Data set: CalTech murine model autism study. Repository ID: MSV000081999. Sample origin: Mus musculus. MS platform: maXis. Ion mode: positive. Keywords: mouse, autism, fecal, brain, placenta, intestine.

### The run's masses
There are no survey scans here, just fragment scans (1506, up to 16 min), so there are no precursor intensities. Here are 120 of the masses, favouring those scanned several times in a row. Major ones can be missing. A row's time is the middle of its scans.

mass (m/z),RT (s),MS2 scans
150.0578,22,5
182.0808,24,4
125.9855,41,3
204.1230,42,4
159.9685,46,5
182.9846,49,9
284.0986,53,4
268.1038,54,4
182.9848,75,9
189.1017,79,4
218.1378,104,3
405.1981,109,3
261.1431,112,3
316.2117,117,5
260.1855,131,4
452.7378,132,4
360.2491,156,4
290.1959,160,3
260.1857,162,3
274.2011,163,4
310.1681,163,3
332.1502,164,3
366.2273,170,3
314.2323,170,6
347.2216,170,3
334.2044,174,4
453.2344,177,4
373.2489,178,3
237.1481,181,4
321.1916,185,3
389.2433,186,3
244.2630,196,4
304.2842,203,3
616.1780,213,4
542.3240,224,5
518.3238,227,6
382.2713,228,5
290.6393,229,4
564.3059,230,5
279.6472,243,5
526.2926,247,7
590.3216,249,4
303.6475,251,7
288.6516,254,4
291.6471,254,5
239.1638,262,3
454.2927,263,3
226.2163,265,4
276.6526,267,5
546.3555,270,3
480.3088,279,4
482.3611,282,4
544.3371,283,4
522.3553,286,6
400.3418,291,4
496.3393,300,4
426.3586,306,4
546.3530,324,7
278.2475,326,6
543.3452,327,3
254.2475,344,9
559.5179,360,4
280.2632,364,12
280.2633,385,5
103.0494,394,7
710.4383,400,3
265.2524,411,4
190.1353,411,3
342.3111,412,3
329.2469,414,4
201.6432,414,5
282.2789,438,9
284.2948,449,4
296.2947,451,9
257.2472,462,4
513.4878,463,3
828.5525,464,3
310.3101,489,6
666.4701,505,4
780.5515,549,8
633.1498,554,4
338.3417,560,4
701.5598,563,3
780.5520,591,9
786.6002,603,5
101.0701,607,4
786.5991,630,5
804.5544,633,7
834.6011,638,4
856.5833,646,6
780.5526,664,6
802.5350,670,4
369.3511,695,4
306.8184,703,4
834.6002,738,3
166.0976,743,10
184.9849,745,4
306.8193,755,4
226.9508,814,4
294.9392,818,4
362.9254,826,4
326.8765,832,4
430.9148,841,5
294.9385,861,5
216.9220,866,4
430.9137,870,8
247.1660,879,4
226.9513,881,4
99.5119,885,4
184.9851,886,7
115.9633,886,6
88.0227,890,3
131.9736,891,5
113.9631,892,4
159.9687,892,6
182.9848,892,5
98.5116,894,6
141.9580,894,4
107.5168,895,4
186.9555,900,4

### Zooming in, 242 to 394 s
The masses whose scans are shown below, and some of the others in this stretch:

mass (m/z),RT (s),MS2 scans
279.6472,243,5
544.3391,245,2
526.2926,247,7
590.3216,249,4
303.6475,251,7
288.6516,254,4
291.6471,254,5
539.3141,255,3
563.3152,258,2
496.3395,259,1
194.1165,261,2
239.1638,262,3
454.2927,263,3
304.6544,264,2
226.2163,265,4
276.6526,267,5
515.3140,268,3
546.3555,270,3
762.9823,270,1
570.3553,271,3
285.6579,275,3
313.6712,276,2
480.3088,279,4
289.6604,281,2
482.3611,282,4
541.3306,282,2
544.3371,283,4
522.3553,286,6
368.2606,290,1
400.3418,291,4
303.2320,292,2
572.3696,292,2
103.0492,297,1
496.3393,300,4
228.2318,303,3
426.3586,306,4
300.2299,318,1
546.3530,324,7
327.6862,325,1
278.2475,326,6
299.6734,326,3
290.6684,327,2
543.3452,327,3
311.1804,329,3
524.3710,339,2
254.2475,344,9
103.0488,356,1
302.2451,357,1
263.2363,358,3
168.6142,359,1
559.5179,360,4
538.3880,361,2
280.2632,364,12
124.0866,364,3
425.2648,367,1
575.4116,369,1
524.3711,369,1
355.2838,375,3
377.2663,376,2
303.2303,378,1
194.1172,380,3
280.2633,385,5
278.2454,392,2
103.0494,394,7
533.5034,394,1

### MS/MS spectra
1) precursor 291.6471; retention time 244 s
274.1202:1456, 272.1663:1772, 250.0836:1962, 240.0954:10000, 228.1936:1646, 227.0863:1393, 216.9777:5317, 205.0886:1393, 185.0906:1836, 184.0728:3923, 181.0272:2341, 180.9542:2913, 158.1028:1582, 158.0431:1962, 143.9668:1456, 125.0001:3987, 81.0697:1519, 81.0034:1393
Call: By mass alone: 81.0697 C6H9+. Formula: undetermined. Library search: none.

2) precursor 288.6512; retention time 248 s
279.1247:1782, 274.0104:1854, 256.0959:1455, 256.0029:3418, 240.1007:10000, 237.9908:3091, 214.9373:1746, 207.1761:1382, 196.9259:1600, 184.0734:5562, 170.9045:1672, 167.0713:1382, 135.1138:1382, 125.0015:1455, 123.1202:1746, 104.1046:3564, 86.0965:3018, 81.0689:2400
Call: By mass alone: 86.0965 C5H12N+, 81.0689 C6H9+. Formula: undetermined. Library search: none.

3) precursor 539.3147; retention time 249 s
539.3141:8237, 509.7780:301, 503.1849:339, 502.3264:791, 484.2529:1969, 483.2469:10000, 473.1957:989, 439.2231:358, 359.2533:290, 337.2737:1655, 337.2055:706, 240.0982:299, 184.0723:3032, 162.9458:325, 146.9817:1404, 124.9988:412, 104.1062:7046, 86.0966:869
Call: By mass alone: 104.1062 C5H14NO+, 86.0966 C5H12N+. Commonly read as 104.1062 (choline), though other structures fit. Formula: undetermined. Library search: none.

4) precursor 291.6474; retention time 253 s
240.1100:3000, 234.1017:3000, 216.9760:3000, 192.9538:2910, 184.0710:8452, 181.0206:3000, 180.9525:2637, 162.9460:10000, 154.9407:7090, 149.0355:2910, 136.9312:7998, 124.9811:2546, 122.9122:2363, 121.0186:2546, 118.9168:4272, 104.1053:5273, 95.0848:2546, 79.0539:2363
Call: By mass alone: 79.0539 C6H7+. Formula: undetermined. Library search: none.

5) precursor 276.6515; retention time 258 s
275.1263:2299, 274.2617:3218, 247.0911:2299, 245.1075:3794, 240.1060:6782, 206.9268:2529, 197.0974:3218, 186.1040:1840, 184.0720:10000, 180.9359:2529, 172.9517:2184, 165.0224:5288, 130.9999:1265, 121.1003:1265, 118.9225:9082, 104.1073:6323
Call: Formula: undetermined. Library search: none.

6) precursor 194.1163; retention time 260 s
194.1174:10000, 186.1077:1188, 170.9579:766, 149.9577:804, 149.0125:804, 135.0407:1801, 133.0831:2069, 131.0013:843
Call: Best ion formula, uncertain: C11H16NO2+. A better scan would help confirm this.

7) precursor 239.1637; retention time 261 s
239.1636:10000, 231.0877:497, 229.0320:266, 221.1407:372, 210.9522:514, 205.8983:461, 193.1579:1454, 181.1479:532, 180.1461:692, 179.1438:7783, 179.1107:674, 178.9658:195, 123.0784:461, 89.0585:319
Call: Best ion formula, uncertain: C14H23O3+. A better scan would help confirm this.

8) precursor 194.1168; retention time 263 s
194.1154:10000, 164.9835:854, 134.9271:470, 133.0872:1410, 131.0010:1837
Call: Best ion formula, uncertain: C11H16NO2+. A better scan would help confirm this.

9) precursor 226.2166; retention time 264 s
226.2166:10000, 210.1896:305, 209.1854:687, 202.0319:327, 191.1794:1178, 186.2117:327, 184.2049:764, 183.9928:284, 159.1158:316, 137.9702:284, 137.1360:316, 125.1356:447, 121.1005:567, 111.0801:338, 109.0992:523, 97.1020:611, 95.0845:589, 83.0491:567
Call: C14H28NO+; most likely C14H27NO as [M+H]+. No structure assigned.

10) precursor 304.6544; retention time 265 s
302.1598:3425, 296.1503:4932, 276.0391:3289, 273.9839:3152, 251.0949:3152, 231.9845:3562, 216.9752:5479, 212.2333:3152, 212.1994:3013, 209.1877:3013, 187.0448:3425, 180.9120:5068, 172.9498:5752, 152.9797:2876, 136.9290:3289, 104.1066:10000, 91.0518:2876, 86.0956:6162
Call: By mass alone: 104.1066 C5H14NO+, 86.0956 C5H12N+. Commonly read as 104.1066 (choline), 86.0956 (leucine or isoleucine immonium), though other structures fit. Formula: undetermined. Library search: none.

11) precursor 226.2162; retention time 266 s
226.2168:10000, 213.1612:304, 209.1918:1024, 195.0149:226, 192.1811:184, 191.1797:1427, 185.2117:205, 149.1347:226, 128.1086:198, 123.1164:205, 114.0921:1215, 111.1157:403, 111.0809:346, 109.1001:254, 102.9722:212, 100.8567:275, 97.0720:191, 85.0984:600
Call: C14H28NO+; most likely C14H27NO as [M+H]+. No structure assigned.

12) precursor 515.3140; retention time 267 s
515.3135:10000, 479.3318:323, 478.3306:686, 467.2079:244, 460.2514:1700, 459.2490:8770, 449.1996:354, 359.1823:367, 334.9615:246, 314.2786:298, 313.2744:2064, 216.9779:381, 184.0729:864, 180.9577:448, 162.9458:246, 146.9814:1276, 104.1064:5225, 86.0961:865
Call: Best ion formula, uncertain: C26H47N2O6S+. This ion alone may not settle the call. Estimated probability 0.66.
Peak assignments:
- m/z 86.0961 C5H12N+
- m/z 104.1064 C5H14NO+
- m/z 313.2744 C22H35N+•
- m/z 459.2490 C22H39N2O6S+ loss of C4H8
- m/z 515.3135 precursor

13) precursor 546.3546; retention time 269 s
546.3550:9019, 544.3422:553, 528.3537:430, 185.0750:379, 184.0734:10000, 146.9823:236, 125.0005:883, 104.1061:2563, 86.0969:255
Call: C28H53NO7P+; most likely C28H52NO7P as [M+H]+. No structure assigned. Estimated probability 0.99. Likely class: Glycerophospholipids.
Peak assignments:
- m/z 104.1061 C5H14NO+
- m/z 184.0734 C5H15NO4P+
- m/z 546.3550 precursor

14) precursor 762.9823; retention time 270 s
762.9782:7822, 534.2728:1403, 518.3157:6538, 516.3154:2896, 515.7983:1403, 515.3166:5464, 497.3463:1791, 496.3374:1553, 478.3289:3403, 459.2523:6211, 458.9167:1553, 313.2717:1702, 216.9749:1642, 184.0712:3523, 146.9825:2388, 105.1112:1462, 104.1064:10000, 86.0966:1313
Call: By mass alone: 104.1064 C5H14NO+, 86.0966 C5H12N+. Commonly read as 104.1064 (choline), though other structures fit. Formula: undetermined. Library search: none.

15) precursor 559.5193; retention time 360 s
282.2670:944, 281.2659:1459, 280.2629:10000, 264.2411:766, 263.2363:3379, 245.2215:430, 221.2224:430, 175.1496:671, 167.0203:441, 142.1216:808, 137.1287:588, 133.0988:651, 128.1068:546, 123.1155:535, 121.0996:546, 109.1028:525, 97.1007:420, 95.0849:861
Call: Best ion formula, uncertain: C36H67N2O2+. Estimated probability 0.81.
Peak assignments:
- m/z 95.0849 C7H11+
- m/z 97.1007 C7H13+
- m/z 123.1155 C9H15+
- m/z 128.1068 C7H14NO+
- m/z 142.1216 C8H16NO+
- m/z 245.2215 C13H29N2O2+
- m/z 263.2363 C18H31O+
- m/z 280.2629 C18H34NO+

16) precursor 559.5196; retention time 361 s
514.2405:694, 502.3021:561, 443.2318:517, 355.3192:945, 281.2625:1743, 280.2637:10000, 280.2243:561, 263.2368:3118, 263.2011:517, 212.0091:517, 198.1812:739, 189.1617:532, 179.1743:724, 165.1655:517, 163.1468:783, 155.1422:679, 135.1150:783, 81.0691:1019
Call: Best ion formula, uncertain: C36H67N2O2+. Estimated probability 0.60.
Peak assignments:
- m/z 81.0691 C6H9+
- m/z 155.1422 C10H19O+
- m/z 163.1468 C12H19+
- m/z 263.2368 C18H31O+
- m/z 280.2637 C18H34NO+

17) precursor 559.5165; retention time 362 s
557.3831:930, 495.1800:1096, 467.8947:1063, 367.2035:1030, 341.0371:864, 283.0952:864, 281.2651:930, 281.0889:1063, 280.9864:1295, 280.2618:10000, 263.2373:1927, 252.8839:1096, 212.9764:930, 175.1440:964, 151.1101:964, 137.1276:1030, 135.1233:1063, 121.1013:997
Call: Best ion formula, uncertain: C36H67N2O2+. A better scan would help confirm this.

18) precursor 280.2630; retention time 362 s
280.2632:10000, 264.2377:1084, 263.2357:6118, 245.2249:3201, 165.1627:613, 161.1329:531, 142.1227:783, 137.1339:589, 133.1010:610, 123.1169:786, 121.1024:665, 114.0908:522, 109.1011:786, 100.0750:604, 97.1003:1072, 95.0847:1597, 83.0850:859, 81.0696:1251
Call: Tentatively the lipid FA 18:2 amide (C18H33NO, [M+H]+). Estimated probability 0.69.
Peak assignments:
- m/z 81.0696 C6H9+
- m/z 83.0850 C6H11+
- m/z 95.0847 C7H11+
- m/z 97.1003 C7H13+
- m/z 100.0750 C5H10NO+
- m/z 109.1011 C8H13+
- m/z 114.0908 C6H12NO+
- m/z 123.1169 C9H15+
- m/z 133.1010 C10H13+
- m/z 142.1227 C8H16NO+
- m/z 165.1627 C12H21+
- m/z 245.2249 C18H29+ loss of H2O + NH3
- m/z 263.2357 C18H31O+ loss of NH3
- m/z 280.2632 precursor

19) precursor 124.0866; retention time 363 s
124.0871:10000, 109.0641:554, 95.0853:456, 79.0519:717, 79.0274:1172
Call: C6H10N3+; most likely C6H9N3 as [M+H]+. No structure assigned.

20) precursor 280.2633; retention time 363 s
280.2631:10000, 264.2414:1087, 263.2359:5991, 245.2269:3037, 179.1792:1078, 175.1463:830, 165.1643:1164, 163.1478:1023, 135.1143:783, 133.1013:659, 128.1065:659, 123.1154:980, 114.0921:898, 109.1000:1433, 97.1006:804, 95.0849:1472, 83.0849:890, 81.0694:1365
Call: Tentatively the lipid FA 18:2 amide (C18H33NO, [M+H]+). Estimated probability 0.58.
Peak assignments:
- m/z 81.0694 C6H9+
- m/z 83.0849 C6H11+
- m/z 95.0849 C7H11+
- m/z 97.1006 C7H13+
- m/z 109.1000 C8H13+
- m/z 123.1154 C9H15+
- m/z 128.1065 C7H14NO+
- m/z 133.1013 C10H13+
- m/z 163.1478 C12H19+
- m/z 179.1792 C13H23+
- m/z 263.2359 C18H31O+ loss of NH3
- m/z 280.2631 precursor

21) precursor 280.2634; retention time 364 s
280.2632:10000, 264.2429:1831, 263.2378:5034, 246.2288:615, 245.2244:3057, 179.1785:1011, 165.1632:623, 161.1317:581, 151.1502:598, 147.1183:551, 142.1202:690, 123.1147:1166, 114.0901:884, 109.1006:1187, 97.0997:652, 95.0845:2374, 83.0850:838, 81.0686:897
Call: Composition C18H34NO+; not identified further. Estimated probability 0.97.
Peak assignments:
- m/z 81.0686 C6H9+
- m/z 83.0850 C6H11+
- m/z 95.0845 C7H11+
- m/z 109.1006 C8H13+
- m/z 114.0901 C6H12NO+
- m/z 165.1632 C12H21+
- m/z 179.1785 C13H23+
- m/z 245.2244 C18H29+ loss of H2O + NH3
- m/z 280.2632 precursor

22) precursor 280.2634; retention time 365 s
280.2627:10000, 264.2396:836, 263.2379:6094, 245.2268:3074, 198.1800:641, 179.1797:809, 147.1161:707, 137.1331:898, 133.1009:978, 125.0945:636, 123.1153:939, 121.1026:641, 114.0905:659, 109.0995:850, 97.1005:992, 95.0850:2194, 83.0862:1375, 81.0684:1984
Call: Best ion formula, uncertain: C18H34NO+.

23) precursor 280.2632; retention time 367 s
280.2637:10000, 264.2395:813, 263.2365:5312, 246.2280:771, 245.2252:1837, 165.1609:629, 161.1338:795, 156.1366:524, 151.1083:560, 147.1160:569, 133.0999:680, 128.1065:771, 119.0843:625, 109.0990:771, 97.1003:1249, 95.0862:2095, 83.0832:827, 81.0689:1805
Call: Probably FA 18:2 amide, C18H33NO, as [M+H]+. Estimated probability 0.76.
Peak assignments:
- m/z 81.0689 C6H9+
- m/z 97.1003 C7H13+
- m/z 119.0843 C9H11+
- m/z 128.1065 C7H14NO+
- m/z 133.0999 C10H13+
- m/z 147.1160 C11H15+
- m/z 245.2252 C18H29+ loss of H2O + NH3
- m/z 263.2365 C18H31O+ loss of NH3
- m/z 280.2637 precursor

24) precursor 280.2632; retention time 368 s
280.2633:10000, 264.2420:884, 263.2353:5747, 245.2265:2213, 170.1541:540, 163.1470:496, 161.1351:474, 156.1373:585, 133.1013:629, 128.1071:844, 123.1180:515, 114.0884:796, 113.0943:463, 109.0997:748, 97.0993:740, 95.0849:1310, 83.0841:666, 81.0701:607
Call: Tentatively the lipid FA 18:2 amide (C18H33NO, [M+H]+). Estimated probability 0.58.
Peak assignments:
- m/z 81.0701 C6H9+
- m/z 95.0849 C7H11+
- m/z 128.1071 C7H14NO+
- m/z 133.1013 C10H13+
- m/z 156.1373 C9H18NO+
- m/z 163.1470 C12H19+
- m/z 170.1541 C10H20NO+
- m/z 245.2265 C18H29+ loss of H2O + NH3
- m/z 263.2353 C18H31O+ loss of NH3
- m/z 280.2633 precursor

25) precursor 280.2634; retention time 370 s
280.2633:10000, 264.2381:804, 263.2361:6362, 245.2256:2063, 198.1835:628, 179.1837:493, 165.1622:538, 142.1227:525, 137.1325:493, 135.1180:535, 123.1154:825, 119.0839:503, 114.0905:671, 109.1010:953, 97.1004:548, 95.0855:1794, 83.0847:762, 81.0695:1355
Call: Tentatively the lipid FA 18:2 amide (C18H33NO, [M+H]+). Estimated probability 0.67.
Peak assignments:
- m/z 81.0695 C6H9+
- m/z 83.0847 C6H11+
- m/z 95.0855 C7H11+
- m/z 97.1004 C7H13+
- m/z 109.1010 C8H13+
- m/z 114.0905 C6H12NO+
- m/z 123.1154 C9H15+
- m/z 137.1325 C10H17+
- m/z 142.1227 C8H16NO+
- m/z 165.1622 C12H21+
- m/z 198.1835 C12H24NO+ loss of C6H10
- m/z 245.2256 C18H29+ loss of H2O + NH3
- m/z 263.2361 C18H31O+ loss of NH3
- m/z 280.2633 precursor

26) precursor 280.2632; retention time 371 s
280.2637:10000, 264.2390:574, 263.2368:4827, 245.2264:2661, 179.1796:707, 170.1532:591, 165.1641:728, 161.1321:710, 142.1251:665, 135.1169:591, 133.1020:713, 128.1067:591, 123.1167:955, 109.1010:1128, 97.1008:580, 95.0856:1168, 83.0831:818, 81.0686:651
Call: Probably FA 18:2 amide, C18H33NO, as [M+H]+. Estimated probability 0.78.
Peak assignments:
- m/z 81.0686 C6H9+
- m/z 95.0856 C7H11+
- m/z 97.1008 C7H13+
- m/z 109.1010 C8H13+
- m/z 123.1167 C9H15+
- m/z 128.1067 C7H14NO+
- m/z 135.1169 C10H15+
- m/z 165.1641 C12H21+
- m/z 170.1532 C10H20NO+
- m/z 179.1796 C13H23+
- m/z 245.2264 C18H29+ loss of H2O + NH3
- m/z 263.2368 C18H31O+ loss of NH3
- m/z 280.2637 precursor

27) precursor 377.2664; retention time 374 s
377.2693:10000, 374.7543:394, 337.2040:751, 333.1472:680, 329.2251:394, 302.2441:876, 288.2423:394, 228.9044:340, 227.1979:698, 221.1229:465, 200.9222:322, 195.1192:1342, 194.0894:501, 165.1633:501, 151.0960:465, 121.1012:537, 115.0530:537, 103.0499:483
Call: By mass alone: 165.1633 C12H21+, 121.1012 C9H13+, 115.0530 C9H7+, 103.0499 C3H7N2O2+. Formula: undetermined. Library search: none.

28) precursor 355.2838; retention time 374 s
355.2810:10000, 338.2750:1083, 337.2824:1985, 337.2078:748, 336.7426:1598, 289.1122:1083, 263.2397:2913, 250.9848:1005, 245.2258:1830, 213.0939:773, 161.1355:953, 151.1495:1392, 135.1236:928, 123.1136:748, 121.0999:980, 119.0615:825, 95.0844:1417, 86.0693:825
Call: Best ion formula, uncertain: C21H39O4+.

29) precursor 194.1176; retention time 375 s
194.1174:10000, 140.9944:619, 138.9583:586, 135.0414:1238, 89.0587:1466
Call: Composition C11H16NO2+; not identified further.

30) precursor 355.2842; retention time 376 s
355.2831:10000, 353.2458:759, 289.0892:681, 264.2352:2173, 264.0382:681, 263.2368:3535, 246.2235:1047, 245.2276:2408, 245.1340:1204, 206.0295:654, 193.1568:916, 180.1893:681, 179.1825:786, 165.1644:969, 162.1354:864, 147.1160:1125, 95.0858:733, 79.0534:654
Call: Composition C21H39O4+; not identified further.

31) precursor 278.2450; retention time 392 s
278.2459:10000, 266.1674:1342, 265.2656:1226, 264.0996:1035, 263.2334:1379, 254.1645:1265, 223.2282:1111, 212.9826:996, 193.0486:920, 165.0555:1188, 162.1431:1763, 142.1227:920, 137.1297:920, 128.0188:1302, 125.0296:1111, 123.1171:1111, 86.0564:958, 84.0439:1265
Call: Best ion formula, uncertain: C16H33NNaO+. This ion alone may not settle the call.

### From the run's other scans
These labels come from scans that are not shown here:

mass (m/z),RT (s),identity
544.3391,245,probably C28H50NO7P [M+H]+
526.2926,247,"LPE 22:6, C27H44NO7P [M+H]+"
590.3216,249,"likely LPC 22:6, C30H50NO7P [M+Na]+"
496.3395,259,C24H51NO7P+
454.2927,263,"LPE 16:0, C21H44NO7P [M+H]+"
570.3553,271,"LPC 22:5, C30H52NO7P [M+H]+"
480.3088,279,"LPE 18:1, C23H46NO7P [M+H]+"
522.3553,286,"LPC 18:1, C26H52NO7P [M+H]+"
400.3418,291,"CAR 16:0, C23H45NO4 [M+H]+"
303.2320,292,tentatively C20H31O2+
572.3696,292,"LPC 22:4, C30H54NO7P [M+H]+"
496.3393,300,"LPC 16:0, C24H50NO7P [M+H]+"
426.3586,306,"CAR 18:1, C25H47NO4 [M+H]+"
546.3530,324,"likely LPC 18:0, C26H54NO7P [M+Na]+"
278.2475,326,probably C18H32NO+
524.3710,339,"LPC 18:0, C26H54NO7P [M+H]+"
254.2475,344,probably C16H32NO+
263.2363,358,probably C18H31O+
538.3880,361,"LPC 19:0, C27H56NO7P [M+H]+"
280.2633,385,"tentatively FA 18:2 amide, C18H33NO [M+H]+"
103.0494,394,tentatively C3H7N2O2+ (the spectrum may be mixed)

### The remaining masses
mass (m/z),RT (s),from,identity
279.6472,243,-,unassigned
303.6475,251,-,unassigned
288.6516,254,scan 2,unassigned
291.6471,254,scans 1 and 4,unassigned
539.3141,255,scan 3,unassigned
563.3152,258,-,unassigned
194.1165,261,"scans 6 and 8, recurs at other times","tentatively C11H16NO2+ (perhaps background, or a peak's tail)"
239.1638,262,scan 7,tentatively C14H23O3+
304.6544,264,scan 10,unassigned
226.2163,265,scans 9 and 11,probably C14H27NO [M+H]+
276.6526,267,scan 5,unassigned
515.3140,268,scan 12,tentatively C26H47N2O6S+
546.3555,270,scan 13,probably C28H52NO7P [M+H]+
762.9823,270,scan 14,unassigned
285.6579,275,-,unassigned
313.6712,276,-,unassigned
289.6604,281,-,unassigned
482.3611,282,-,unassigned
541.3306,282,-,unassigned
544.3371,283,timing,probably [M+Na]+ of the molecule that gives 522.3553 (LPC 18:1)
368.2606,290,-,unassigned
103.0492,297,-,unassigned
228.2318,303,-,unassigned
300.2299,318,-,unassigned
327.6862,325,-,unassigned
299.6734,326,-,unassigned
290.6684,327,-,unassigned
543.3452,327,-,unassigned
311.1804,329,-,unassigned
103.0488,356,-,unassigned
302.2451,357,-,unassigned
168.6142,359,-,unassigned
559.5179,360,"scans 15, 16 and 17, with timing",probably [2M+H]+ of the molecule that gives 280.2632 (likely FA 18:2 amide)
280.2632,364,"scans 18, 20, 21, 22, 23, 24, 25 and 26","likely FA 18:2 amide, C18H33NO [M+H]+"
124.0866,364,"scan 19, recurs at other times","probably C6H9N3 [M+H]+ (perhaps background, or a peak's tail)"
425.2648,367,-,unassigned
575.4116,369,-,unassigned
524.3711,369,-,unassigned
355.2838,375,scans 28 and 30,tentatively C21H39O4+
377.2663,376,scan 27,unassigned
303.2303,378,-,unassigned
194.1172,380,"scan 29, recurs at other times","probably C11H16NO2+ (perhaps background, or a peak's tail)"
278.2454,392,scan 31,tentatively C16H33NNaO+
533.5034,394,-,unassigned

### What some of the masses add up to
- At 286 s, 2 masses probably come from one molecule, LPC 18:1 (C26H52NO7P): 522.3553 [M+H]+ and 544.3371 [M+Na]+.
- At 364 s, 2 masses probably come from one molecule, likely FA 18:2 amide (C18H33NO): 280.2632 [M+H]+ and 559.5179 [2M+H]+.